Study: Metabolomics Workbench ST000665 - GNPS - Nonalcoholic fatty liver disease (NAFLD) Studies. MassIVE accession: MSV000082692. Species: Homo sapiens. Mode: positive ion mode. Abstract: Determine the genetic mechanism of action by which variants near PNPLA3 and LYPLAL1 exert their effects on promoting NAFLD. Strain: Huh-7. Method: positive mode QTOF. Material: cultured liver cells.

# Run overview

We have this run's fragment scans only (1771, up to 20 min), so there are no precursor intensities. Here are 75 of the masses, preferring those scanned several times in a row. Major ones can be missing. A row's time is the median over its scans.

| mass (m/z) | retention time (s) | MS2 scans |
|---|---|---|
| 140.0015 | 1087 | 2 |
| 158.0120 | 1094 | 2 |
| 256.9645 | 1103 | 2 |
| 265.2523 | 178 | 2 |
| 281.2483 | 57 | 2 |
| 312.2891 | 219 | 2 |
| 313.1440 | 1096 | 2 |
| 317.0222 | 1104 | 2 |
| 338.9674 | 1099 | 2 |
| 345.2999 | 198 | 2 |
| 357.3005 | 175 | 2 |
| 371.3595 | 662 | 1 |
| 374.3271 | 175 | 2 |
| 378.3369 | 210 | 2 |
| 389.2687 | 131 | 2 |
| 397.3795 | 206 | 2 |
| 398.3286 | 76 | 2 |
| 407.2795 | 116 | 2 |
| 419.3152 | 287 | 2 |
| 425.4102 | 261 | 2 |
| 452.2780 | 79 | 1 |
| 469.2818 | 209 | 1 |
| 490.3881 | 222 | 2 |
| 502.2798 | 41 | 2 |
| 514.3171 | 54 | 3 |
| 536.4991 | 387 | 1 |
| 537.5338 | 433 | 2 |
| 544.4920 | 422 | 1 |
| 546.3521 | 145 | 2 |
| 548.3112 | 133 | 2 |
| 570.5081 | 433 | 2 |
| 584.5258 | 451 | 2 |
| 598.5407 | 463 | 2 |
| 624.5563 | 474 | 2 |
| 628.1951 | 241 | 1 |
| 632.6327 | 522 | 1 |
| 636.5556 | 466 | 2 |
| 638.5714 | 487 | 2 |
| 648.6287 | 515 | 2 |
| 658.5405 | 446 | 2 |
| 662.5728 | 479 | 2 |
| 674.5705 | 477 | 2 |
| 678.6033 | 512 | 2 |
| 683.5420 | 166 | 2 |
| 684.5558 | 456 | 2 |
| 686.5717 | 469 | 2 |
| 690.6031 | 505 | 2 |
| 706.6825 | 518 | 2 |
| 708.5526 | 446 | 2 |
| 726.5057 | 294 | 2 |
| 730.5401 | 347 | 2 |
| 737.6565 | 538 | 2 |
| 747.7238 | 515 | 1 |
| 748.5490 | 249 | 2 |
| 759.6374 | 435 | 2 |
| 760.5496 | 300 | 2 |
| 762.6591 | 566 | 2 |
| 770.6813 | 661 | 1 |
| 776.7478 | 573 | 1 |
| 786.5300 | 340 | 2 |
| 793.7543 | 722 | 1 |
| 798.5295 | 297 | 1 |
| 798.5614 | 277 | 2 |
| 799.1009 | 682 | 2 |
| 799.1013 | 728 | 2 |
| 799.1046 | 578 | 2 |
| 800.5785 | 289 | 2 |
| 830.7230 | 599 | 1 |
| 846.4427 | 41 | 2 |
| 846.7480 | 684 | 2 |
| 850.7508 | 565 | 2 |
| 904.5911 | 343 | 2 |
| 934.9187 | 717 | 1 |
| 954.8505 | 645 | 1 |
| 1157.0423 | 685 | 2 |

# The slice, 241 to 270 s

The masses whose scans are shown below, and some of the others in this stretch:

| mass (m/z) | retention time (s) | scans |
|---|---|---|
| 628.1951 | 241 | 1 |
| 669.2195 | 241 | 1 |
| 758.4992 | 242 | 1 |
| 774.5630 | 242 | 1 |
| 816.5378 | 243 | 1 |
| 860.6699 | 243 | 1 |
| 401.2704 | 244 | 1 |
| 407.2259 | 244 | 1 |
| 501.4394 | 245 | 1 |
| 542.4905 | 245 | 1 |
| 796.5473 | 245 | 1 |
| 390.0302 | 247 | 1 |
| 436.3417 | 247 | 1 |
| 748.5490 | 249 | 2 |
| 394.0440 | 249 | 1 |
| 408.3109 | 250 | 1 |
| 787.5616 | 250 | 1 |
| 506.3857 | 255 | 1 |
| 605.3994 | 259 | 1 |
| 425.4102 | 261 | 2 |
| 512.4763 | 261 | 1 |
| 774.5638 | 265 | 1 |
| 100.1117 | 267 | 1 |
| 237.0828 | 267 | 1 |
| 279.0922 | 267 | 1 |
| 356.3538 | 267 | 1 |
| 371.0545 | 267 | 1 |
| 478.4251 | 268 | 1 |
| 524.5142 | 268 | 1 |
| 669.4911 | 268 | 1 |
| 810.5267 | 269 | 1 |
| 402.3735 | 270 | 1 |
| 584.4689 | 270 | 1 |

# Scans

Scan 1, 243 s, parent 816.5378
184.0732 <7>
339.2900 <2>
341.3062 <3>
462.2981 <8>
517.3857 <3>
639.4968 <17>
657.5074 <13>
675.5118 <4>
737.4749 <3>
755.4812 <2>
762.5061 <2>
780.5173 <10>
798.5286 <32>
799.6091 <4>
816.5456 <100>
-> Best ion formula, uncertain: C43H79NO11P+.
Annotated peaks:
  184.0732 = C5H15NO4P+
  339.2900 = C21H39O3+
  341.3062 = C21H41O3+
  462.2981 = C23H45NO6P+
  675.5118 = C41H72O5P+
  737.4749 = C41H70O9P+
  762.5061 = C43H73NO8P+ (loss of 3 H2O)
  780.5173 = C43H75NO9P+ (loss of 2 H2O)
  798.5286 = C43H77NO10P+ (loss of H2O)
  816.5456 = C43H79NO11P+ precursor

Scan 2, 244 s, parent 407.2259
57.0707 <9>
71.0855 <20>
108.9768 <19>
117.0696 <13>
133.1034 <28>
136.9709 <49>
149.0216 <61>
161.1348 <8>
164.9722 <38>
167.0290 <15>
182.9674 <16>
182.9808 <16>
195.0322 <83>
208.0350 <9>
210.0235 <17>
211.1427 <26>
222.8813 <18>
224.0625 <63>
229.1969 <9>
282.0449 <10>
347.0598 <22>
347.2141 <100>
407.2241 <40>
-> Fragments with one fitting formula: 117.0696 C9H9+, 71.0855 C5H11+, 57.0707 C4H9+.

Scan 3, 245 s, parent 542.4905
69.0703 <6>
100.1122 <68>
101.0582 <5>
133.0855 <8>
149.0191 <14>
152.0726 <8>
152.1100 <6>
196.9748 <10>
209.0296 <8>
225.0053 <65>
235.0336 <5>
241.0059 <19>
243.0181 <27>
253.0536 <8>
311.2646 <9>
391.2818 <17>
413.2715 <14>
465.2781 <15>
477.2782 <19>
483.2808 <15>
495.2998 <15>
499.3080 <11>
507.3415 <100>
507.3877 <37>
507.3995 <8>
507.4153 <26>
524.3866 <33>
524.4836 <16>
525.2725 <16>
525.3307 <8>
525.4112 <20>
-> Fragments with one fitting formula: 100.1122 C6H14N+, 69.0703 C5H9+.

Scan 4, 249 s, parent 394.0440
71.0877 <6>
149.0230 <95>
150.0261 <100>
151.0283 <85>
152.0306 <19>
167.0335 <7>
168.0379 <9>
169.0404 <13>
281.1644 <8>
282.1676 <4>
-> No confident match or formula.

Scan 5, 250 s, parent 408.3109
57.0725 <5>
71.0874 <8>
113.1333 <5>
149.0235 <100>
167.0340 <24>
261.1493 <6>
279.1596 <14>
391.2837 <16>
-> C24H42NO4+; most likely C24H38O4 as [M+NH4]+. No structure assigned. Likely class: Benzene and substituted derivatives.
Annotated peaks:
  113.1333 = C8H17+
  149.0235 = C8H5O3+
  167.0340 = C8H7O4+
  279.1596 = C16H23O4+
  391.2837 = C24H39O4+ (loss of NH3)

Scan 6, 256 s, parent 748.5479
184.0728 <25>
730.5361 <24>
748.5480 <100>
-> C40H79NO9P+; most likely C40H78NO9P as [M+H]+. No structure assigned. This scan alone may not settle the call.
Annotated peaks:
  184.0728 = C5H15NO4P+
  730.5361 = C40H77NO8P+ (loss of H2O)
  748.5480 = C40H79NO9P+ precursor

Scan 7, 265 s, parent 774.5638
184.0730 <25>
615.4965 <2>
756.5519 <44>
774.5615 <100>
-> Probably PC 34:2;O, C42H80NO9P, as [M+H]+.
Annotated peaks:
  184.0730 = C5H15NO4P+
  615.4965 = C39H67O5+
  756.5519 = C42H79NO8P+ (loss of H2O)
  774.5615 = C42H81NO9P+ precursor

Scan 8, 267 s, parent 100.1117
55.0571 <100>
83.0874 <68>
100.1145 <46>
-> Best ion formula, uncertain: C6H14N+. This scan alone may not settle the call.

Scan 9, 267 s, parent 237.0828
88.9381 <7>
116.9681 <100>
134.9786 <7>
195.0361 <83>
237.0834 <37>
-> Likely inorganic or metal-containing ion.

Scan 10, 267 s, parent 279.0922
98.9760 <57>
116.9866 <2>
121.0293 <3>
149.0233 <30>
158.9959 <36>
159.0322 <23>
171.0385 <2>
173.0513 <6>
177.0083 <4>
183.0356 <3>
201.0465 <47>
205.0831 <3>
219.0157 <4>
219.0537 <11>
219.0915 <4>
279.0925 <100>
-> Likely metal adduct ion.

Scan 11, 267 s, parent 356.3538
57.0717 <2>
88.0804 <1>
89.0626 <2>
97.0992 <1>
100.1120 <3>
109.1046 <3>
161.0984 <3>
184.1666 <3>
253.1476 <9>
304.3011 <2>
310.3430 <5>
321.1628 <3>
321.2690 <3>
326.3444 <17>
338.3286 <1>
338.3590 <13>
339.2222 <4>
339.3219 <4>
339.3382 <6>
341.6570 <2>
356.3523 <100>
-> Best ion formula, uncertain: C22H46NO2+. This scan alone may not settle the call.

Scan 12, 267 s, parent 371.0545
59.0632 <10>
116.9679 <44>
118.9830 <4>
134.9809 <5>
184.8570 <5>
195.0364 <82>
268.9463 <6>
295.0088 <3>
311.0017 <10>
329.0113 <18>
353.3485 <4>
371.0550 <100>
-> Likely metal adduct ion.

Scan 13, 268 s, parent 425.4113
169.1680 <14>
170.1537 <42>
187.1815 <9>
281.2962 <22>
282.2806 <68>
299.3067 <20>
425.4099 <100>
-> C26H53N2O2+; most likely C26H52N2O2 as [M+H]+. No structure assigned.
Annotated peaks:
  170.1537 = C10H20NO+
  187.1815 = C10H23N2O+
  281.2962 = C18H37N2+
  282.2806 = C18H36NO+
  299.3067 = C18H39N2O+
  425.4099 = C26H53N2O2+ precursor
Ranked candidates for C26H52N2O2 [M+H]+:
  CCCCCCCCCCCCCCCC(=O)NCCNC(=O)CCCCCCC (in silico) 20%
  something else 80%

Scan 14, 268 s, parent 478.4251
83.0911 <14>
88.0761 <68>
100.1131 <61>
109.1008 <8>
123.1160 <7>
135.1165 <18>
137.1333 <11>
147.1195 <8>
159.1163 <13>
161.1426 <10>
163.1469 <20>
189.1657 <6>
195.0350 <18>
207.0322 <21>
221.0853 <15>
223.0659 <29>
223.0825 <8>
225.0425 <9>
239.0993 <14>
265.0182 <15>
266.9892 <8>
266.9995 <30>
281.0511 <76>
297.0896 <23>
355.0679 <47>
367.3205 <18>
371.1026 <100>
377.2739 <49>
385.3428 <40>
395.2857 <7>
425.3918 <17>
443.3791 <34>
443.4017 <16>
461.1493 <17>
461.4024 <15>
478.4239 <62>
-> Fragments with one fitting formula: 159.1163 C12H15+, 137.1333 C10H17+, 135.1165 C10H15+, 109.1008 C8H13+, 100.1131 C6H14N+, 88.0761 C4H10NO+.

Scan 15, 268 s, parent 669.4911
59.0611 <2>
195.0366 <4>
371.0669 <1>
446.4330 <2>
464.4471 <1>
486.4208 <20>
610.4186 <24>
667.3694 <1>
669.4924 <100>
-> A weak lead: SM 30:1;O2, C35H71N2O6P, [M+Na]+.
Annotated peaks:
  59.0611 = C2H7N2+
  446.4330 = C28H57NNaO+
  610.4186 = C32H62NNaO6P+ (loss of C3H9N)
  669.4924 = C35H71N2NaO6P+ precursor

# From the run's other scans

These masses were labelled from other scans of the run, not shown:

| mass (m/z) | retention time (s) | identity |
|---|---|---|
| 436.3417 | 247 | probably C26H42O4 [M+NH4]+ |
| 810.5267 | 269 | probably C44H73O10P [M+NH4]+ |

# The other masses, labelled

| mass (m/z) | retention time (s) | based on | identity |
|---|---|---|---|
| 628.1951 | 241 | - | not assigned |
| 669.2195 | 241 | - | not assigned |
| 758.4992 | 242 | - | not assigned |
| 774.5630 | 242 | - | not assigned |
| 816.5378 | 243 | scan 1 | tentatively C43H79NO11P+ |
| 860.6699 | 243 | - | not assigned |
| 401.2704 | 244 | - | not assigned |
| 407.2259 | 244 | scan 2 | not assigned |
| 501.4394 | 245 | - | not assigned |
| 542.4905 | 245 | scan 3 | not assigned |
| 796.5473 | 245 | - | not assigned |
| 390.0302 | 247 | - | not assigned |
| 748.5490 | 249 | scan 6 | probably C40H78NO9P [M+H]+ |
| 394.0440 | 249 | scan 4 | not assigned |
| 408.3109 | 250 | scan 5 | probably C24H38O4 [M+NH4]+ |
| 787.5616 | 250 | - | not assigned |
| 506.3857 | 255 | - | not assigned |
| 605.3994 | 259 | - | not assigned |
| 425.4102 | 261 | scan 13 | probably C26H52N2O2 [M+H]+ |
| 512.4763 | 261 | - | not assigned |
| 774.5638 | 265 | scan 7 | likely PC 34:2;O, C42H80NO9P [M+H]+ |
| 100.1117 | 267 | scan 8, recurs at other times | tentatively C6H14N+ (perhaps background, or a peak's tail) |
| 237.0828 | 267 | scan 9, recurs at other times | probably an inorganic or metal-containing ion (perhaps background, or a peak's tail) |
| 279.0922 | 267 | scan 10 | probably a metal adduct ion |
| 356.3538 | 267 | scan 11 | tentatively C22H46NO2+ |
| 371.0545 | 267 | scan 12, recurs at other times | probably a metal adduct ion (perhaps background, or a peak's tail) |
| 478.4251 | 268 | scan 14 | not assigned |
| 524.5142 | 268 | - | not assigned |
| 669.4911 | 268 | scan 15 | tentatively SM 30:1;O2, C35H71N2O6P [M+Na]+ |
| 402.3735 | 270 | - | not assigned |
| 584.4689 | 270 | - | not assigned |